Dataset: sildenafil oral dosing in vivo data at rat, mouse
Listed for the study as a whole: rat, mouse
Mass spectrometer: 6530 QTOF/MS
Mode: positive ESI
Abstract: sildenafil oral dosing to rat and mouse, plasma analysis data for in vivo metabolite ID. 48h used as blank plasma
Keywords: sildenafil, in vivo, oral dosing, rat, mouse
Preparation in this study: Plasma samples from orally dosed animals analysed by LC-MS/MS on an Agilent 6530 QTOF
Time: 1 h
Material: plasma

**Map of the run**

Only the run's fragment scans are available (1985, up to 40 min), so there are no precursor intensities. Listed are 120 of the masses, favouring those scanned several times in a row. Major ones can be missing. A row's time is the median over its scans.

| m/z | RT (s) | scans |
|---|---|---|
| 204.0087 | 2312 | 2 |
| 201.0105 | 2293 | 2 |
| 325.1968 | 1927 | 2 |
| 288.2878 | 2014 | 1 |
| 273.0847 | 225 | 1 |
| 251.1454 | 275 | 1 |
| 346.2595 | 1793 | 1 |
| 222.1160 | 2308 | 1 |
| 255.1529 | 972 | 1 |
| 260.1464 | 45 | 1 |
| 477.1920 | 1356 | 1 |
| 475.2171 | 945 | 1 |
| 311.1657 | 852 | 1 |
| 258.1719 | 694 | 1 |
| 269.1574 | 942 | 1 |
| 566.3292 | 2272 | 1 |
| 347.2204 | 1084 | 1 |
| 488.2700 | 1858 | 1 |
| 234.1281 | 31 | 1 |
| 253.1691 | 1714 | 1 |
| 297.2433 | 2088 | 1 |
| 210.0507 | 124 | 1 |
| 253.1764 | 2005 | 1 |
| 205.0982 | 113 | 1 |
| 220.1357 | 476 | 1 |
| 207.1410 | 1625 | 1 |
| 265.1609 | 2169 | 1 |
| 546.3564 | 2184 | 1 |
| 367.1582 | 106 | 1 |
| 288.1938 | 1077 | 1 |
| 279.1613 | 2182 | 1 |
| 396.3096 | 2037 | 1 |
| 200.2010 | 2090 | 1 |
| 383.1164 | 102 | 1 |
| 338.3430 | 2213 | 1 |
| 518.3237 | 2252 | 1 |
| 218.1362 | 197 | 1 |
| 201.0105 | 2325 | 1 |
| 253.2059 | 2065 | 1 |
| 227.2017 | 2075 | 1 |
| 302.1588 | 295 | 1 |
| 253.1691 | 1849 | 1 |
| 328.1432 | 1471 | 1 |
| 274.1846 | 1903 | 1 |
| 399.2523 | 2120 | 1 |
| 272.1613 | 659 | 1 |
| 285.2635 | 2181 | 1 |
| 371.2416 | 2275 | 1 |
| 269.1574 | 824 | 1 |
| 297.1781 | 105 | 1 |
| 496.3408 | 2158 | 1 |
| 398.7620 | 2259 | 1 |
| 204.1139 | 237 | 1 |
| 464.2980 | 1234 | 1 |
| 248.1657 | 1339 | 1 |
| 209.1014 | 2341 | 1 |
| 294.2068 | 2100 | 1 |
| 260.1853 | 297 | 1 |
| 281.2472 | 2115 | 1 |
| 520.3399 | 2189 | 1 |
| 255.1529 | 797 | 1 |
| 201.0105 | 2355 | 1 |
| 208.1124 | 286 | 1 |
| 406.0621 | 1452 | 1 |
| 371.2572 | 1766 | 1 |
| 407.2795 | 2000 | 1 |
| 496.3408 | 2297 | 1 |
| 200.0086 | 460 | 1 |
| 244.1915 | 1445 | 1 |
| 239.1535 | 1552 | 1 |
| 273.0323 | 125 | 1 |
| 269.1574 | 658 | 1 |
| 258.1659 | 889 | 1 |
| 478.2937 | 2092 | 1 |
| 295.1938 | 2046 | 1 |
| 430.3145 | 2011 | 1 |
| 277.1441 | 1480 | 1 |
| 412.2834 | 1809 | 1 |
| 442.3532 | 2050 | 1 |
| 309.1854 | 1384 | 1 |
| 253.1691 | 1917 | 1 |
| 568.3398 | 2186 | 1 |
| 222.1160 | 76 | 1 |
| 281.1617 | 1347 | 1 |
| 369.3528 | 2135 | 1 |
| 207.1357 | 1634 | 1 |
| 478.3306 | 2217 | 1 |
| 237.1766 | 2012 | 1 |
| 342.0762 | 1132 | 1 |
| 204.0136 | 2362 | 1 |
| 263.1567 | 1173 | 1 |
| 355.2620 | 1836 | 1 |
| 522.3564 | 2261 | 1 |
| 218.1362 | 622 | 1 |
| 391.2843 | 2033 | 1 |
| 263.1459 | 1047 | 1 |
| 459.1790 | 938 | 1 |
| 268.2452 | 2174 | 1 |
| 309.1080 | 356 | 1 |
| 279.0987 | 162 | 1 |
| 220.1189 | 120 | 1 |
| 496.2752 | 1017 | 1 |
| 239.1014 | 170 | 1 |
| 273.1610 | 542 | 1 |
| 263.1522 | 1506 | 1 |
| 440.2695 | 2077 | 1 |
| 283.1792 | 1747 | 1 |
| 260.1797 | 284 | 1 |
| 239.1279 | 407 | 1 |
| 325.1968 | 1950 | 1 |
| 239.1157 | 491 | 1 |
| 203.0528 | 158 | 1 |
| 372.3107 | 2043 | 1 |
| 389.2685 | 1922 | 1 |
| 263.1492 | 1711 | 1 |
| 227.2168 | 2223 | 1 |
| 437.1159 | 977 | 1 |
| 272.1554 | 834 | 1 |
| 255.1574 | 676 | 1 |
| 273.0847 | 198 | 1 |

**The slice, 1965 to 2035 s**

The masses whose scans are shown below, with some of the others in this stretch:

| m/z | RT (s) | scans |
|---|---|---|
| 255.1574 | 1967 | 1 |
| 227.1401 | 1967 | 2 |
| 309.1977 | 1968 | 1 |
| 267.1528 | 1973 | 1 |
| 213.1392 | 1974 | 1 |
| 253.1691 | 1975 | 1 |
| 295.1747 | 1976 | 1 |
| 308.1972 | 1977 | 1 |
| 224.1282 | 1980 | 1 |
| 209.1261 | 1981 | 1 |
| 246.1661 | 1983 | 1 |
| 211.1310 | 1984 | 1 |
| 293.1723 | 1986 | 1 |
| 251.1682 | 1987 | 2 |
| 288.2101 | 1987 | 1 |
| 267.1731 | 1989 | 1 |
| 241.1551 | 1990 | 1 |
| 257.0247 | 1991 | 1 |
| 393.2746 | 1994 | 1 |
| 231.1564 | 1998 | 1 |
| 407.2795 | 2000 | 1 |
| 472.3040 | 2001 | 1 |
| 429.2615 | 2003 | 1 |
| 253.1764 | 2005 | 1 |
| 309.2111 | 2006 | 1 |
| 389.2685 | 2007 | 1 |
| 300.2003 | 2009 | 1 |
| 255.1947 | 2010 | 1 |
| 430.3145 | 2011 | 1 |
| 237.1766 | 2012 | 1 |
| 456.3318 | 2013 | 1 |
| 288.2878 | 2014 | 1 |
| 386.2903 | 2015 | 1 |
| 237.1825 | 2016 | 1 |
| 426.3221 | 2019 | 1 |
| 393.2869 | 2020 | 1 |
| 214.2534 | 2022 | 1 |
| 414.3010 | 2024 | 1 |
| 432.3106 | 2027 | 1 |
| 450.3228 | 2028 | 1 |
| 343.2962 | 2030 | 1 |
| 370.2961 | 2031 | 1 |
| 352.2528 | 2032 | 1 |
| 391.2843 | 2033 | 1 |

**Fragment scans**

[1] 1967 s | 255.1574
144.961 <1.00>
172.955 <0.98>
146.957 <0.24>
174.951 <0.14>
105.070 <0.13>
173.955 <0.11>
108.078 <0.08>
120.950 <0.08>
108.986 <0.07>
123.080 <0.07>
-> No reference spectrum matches. No confident formula.

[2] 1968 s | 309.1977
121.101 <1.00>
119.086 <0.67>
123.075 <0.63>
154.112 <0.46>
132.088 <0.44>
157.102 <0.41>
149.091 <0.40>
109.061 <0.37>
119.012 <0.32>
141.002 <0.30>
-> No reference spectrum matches. No confident formula. By mass alone: 157.102 C12H13+, 121.101 C9H13+.

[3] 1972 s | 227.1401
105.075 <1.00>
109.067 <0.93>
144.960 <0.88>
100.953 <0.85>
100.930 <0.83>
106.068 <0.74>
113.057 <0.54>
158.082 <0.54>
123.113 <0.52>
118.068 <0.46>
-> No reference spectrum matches. No confident formula.

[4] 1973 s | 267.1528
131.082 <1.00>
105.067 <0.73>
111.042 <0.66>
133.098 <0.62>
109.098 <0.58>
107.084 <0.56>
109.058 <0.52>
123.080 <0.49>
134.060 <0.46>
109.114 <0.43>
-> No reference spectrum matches. No confident formula. By mass alone: 134.060 C8H8NO+.

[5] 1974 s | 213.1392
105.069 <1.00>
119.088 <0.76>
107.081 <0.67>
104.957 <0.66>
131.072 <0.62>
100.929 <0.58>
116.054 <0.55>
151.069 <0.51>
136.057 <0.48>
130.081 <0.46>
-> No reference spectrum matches. No confident formula. By mass alone: 107.081 C3H11N2O2+.

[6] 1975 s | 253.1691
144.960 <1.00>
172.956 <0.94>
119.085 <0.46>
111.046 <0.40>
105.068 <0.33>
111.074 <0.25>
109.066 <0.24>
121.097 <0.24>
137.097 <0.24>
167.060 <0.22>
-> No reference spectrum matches. No confident formula. By mass alone: 121.097 C4H13N2O2+, 119.085 C9H11+.

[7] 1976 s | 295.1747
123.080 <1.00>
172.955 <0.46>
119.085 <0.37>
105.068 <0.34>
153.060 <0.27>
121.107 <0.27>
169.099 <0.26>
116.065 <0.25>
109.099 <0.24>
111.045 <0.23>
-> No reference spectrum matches. No confident formula.

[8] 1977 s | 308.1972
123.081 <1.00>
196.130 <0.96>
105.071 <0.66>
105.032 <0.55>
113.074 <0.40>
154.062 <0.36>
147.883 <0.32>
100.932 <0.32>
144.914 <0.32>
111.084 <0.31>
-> Best ion formula, uncertain: C16H26N3O3+. Some main peaks are unassigned, so the spectrum may be mixed.

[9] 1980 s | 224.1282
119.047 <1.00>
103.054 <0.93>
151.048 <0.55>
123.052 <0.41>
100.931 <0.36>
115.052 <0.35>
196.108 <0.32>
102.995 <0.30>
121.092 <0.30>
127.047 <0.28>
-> Best ion formula, uncertain: C12H18NO3+. A better scan would help confirm this. Some main peaks are unassigned, so the spectrum may be mixed.

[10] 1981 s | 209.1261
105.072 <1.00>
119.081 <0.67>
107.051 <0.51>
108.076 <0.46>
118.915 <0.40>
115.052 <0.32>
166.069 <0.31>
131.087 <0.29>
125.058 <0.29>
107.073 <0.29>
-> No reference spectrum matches. No confident formula.

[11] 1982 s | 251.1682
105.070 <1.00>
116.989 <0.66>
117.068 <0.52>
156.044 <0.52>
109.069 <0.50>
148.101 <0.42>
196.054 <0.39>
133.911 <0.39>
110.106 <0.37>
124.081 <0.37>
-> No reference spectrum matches. No confident formula.

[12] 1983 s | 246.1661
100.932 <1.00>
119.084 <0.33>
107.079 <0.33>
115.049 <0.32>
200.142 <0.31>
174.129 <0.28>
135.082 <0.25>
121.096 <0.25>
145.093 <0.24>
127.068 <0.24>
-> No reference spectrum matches. No confident formula.

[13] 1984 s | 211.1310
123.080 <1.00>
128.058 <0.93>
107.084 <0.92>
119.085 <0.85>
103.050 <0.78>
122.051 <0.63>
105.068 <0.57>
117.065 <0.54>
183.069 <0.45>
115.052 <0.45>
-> Best ion formula, uncertain: C10H20NaO3+. Some main peaks are unassigned, so the spectrum may be mixed.

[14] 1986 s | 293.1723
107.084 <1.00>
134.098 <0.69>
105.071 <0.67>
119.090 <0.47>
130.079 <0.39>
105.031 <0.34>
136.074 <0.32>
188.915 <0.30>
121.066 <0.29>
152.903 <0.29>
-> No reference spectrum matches. No confident formula.

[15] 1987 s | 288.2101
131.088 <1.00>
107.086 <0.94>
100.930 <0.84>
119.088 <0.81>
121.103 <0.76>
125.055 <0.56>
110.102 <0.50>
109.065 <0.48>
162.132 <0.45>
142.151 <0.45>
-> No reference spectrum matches. No confident formula. Mass differences fit C6H10O4 to 142.151.

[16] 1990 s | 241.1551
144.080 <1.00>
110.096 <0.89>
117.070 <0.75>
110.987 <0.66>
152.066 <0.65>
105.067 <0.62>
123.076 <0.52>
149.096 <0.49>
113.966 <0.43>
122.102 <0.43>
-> Best ion formula, uncertain: C12H21N2O3+. Some main peaks are unassigned, so the spectrum may be mixed.

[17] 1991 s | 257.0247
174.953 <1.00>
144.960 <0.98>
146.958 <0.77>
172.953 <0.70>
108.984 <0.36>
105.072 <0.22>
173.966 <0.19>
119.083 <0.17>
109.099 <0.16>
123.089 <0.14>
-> Reads as inorganic or metal-containing ion.

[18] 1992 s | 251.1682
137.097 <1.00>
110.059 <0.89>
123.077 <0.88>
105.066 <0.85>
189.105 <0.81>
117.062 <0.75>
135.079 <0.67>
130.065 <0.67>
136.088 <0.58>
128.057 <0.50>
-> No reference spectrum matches. No confident formula.

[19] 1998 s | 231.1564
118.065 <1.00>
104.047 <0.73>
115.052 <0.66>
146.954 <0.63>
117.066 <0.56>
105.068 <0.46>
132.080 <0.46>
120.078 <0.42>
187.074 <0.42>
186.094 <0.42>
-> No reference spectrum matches. No confident formula.

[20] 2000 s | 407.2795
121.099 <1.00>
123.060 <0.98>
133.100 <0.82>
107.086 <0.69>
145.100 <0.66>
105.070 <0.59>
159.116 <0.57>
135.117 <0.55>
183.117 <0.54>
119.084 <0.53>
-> Best ion formula, uncertain: C24H39O5+. Some main peaks are unassigned, so the spectrum may be mixed.

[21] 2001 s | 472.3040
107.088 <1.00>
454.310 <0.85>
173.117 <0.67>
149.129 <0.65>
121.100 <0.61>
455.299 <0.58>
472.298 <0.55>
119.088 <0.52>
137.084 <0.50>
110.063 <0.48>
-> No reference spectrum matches. No confident formula. By mass alone: 173.117 C9H17O3+, 149.129 C6H17N2O2+.

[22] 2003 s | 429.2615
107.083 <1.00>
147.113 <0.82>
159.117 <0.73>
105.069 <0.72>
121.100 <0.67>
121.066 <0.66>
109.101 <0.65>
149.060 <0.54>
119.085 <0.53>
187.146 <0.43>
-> Best ion formula, uncertain: C24H38NaO5+.

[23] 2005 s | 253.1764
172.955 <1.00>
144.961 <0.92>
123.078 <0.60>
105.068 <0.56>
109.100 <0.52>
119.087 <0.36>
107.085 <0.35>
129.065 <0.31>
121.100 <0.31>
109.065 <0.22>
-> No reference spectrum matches. No confident formula.

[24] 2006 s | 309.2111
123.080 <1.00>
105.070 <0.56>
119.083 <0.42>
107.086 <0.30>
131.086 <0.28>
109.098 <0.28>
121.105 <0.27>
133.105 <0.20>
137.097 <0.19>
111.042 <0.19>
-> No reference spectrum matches. No confident formula. By mass alone: 107.086 C8H11+, 105.070 C8H9+.

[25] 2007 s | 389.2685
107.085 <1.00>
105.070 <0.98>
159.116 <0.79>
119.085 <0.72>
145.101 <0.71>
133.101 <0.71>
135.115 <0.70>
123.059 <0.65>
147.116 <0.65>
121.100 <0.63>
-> Best ion formula, uncertain: C24H37O4+.
Annotated peaks:
- 145.101: C11H13+
- 133.101: C10H13+
- 121.100: C9H13+
- 119.085: C9H11+
- 107.085: C8H11+
- 105.070: C8H9+

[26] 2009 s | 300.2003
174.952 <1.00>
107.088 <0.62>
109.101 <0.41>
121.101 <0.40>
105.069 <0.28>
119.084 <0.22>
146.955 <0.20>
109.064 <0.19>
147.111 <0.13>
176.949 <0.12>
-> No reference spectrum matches. No confident formula. By mass alone: 109.101 C8H13+, 109.064 C7H9O+.

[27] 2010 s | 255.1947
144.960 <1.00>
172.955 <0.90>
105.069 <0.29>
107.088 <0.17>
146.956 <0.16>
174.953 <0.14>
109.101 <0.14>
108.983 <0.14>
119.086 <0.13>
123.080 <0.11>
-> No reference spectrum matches. No confident formula. By mass alone: 109.101 C8H13+.

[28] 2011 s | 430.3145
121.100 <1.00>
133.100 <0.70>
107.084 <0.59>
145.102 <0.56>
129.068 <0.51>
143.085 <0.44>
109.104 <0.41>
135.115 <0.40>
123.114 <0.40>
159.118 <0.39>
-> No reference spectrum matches. No confident formula. By mass alone: 143.085 C11H11+.

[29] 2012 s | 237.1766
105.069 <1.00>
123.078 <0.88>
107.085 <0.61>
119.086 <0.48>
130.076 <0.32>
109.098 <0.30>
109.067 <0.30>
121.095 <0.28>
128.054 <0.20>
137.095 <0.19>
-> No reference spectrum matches. No confident formula.

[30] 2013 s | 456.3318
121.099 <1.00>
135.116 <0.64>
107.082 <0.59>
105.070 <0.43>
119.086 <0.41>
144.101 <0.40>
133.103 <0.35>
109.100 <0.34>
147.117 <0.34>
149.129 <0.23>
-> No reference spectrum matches. No confident formula. By mass alone: 149.129 C6H17N2O2+, 147.117 C11H15+, 107.082 C3H11N2O2+, 105.070 C8H9+.

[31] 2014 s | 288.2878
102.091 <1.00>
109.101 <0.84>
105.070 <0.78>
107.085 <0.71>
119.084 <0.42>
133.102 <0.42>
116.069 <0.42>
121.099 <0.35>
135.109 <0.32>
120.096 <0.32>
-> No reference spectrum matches. No confident formula. By mass alone: 102.091 C5H12NO+.

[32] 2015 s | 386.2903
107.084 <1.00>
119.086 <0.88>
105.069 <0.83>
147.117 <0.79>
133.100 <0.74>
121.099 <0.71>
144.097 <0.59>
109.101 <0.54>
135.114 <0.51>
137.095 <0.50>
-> Best ion formula, uncertain: C21H40NO5+.

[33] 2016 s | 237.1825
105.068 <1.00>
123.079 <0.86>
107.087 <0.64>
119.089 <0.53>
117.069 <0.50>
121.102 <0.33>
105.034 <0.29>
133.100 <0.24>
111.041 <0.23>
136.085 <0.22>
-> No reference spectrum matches. No confident formula.

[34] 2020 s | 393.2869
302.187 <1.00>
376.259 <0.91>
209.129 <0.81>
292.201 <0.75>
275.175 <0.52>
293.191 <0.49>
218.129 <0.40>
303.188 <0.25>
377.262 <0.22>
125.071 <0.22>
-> [M+NH4]+ of C21H33N3O3; a weak lead is CC(C)(C)C(=O)Nc1cc(NC(=O)C(C)(C)C)cc(NC(=O)C(C)(C)C)c1 or something close to it.
Annotated peaks:
- 376.259: C21H34N3O3+ loss of NH3
- 302.187: C19H26O3+•
- 275.175: C16H23N2O2+
- 218.129: C12H16N3O+
- 209.129: C11H17N2O2+
- 125.071: C6H9N2O+
Chance of each structure for C21H33N3O3 [M+NH4]+:
- CC(C)(C)C(=O)Nc1cc(NC(=O)C(C)(C)C)cc(NC(=O)C(C)(C)C)c1, p=0.28
- not listed, p=0.72

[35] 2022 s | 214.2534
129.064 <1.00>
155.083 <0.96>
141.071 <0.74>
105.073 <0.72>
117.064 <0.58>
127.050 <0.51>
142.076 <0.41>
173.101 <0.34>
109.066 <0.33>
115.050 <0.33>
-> Best ion formula, uncertain: C14H32N+. Some main peaks are unassigned, so the spectrum may be mixed.

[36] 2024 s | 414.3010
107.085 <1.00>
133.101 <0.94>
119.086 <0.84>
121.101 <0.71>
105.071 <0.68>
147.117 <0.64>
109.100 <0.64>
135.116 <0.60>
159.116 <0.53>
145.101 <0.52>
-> Ion formula C26H40NO3+; adduct and structure open.
Annotated peaks:
- 159.116: C12H15+
- 147.117: C11H15+
- 145.101: C11H13+
- 135.116: C10H15+
- 133.101: C10H13+
- 121.101: C9H13+
- 119.086: C9H11+
- 109.100: C8H13+
- 105.071: C8H9+

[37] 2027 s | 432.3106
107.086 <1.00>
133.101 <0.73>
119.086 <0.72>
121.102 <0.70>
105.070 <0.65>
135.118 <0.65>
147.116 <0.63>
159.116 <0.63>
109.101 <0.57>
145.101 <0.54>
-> Ion formula C26H42NO4+; adduct and structure open.
Annotated peaks:
- 159.116: C12H15+
- 147.116: C11H15+
- 145.101: C11H13+
- 135.118: C10H15+
- 133.101: C10H13+
- 121.102: C9H13+
- 119.086: C9H11+
- 109.101: C8H13+
- 107.086: C8H11+
- 105.070: C8H9+
Chance of each structure for C26H43NO5 [M+H-H2O]+:
- glycodeoxycholic acid, CC(CCC(=O)NCC(=O)O)C1CCC2C3CCC4CC(O)CCC4(C)C3CC(O)C12C, p=0.08
- Glycoursodeoxycholic acid, CC(CCC(=O)NCC(=O)O)C1CCC2C3C(O)CC4CC(O)CCC4(C)C3CCC12C, p=0.04
- Glycohyodeoxycholic acid, CC(CCC(=O)NCC(=O)O)C1CCC2C3CC(O)C4CC(O)CCC4(C)C3CCC12C, p=0.03
- not listed, p=0.85

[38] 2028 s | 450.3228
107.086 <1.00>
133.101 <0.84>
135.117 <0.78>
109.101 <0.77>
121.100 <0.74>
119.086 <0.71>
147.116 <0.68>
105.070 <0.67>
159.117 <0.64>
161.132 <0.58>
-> [M+H]+ of C26H43NO5; a weak lead is glycodeoxycholic acid, CC(CCC(=O)NCC(=O)O)C1CCC2C3CCC4CC(O)CCC4(C)C3CC(O)C12C or something close to it.
Annotated peaks:
- 161.132: C12H17+
- 159.117: C12H15+
- 147.116: C11H15+
- 135.117: C10H15+
- 133.101: C10H13+
- 121.100: C9H13+
- 119.086: C9H11+
- 109.101: C8H13+
- 107.086: C8H11+
- 105.070: C8H9+
Chance of each structure for C26H43NO5 [M+H]+:
- glycodeoxycholic acid, CC(CCC(=O)NCC(=O)O)C1CCC2C3CCC4CC(O)CCC4(C)C3CC(O)C12C, p=0.17
- not listed, p=0.83

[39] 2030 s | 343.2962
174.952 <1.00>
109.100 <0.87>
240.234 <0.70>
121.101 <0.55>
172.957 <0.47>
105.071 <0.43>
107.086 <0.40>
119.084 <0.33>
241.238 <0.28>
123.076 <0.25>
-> Best ion formula, uncertain: C19H39N2O3+.

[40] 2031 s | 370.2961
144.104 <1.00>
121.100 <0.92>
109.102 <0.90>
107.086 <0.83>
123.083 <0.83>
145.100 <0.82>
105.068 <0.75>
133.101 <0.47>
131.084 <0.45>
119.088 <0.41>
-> Ion formula C21H40NO4+; adduct and structure open. Some main peaks are unassigned, so the spectrum may be mixed.

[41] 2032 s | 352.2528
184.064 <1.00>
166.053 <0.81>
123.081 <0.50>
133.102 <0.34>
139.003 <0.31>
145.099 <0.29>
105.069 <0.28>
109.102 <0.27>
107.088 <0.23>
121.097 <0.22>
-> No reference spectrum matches. No confident formula. By mass alone: 133.102 C10H13+, 121.097 C4H13N2O2+.

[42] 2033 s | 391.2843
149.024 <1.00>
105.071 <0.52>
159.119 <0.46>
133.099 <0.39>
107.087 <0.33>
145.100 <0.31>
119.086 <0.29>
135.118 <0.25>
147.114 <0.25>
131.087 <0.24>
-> Best ion formula, uncertain: C24H39O4+.
Annotated peaks:
- 149.024: C8H5O3+
- 145.100: C11H13+
- 135.118: C10H15+
- 119.086: C9H11+
- 107.087: C8H11+
- 105.071: C8H9+

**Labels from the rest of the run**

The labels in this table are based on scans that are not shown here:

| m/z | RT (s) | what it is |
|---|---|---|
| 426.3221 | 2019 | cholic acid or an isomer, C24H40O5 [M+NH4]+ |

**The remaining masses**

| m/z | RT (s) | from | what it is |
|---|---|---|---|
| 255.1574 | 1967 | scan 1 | unassigned |
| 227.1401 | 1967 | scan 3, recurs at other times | unassigned (perhaps background, or a peak's tail) |
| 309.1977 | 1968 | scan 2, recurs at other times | unassigned (perhaps background, or a peak's tail) |
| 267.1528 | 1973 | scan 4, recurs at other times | unassigned (perhaps background, or a peak's tail) |
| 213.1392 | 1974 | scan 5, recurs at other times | unassigned (perhaps background, or a peak's tail) |
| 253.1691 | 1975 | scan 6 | unassigned |
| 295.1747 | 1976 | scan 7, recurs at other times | unassigned (perhaps background, or a peak's tail) |
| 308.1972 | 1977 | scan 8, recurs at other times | tentatively C16H26N3O3+ (the spectrum may be mixed) (perhaps background, or a peak's tail) |
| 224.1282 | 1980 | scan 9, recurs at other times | tentatively C12H18NO3+ (the spectrum may be mixed) (perhaps background, or a peak's tail) |
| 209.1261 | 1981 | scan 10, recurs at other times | unassigned (perhaps background, or a peak's tail) |
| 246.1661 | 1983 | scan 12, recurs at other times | unassigned (perhaps background, or a peak's tail) |
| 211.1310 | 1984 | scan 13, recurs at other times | tentatively C10H20NaO3+ (the spectrum may be mixed) (perhaps background, or a peak's tail) |
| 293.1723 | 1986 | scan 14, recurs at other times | unassigned (perhaps background, or a peak's tail) |
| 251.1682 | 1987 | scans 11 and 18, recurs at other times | unassigned (perhaps background, or a peak's tail) |
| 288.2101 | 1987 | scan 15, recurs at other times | unassigned (perhaps background, or a peak's tail) |
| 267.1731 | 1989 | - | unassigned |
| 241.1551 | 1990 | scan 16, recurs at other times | tentatively C12H21N2O3+ (the spectrum may be mixed) (perhaps background, or a peak's tail) |
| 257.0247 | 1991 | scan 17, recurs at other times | probably an inorganic or metal-containing ion (perhaps background, or a peak's tail) |
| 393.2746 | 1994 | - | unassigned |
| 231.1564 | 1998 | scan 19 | unassigned |
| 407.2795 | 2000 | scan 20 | tentatively C24H39O5+ (the spectrum may be mixed) |
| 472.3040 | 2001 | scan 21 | unassigned |
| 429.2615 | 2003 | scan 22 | tentatively C24H38NaO5+ |
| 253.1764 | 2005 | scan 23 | unassigned |
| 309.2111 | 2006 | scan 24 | unassigned |
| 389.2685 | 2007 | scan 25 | tentatively C24H37O4+ |
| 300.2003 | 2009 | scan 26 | unassigned |
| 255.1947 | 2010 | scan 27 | unassigned |
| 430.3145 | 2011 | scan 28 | unassigned |
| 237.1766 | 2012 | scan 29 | unassigned |
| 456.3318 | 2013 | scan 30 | unassigned |
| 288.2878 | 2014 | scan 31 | unassigned |
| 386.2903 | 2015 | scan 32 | tentatively C21H40NO5+ |
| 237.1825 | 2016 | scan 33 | unassigned |
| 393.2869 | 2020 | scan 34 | tentatively CC(C)(C)C(=O)Nc1cc(NC(=O)C(C)(C)C)cc(NC(=O)C(C)(C)C)c1 or an isomer, C21H33N3O3 [M+NH4]+, usually a lab contaminant |
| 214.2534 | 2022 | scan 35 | tentatively C14H32N+ (the spectrum may be mixed) |
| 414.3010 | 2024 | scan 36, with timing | probably [M+H-2H2O]+ of the molecule that gives 450.3228 (tentatively glycodeoxycholic acid or an isomer) |
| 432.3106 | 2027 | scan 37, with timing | probably [M+H-H2O]+ of the molecule that gives 450.3228 (tentatively glycodeoxycholic acid or an isomer) |
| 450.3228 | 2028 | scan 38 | tentatively glycodeoxycholic acid or an isomer, C26H43NO5 [M+H]+ |
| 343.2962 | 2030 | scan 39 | tentatively C19H39N2O3+ |
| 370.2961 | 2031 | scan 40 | probably C21H40NO4+ (the spectrum may be mixed) |
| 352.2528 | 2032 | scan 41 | unassigned |
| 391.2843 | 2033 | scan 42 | tentatively C24H39O4+ |

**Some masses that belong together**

- At 2028 s, 3 masses probably come from one molecule, tentatively glycodeoxycholic acid or an isomer (C26H43NO5): 450.3228 [M+H]+, 432.3106 [M+H-H2O]+ and 414.3010 [M+H-2H2O]+.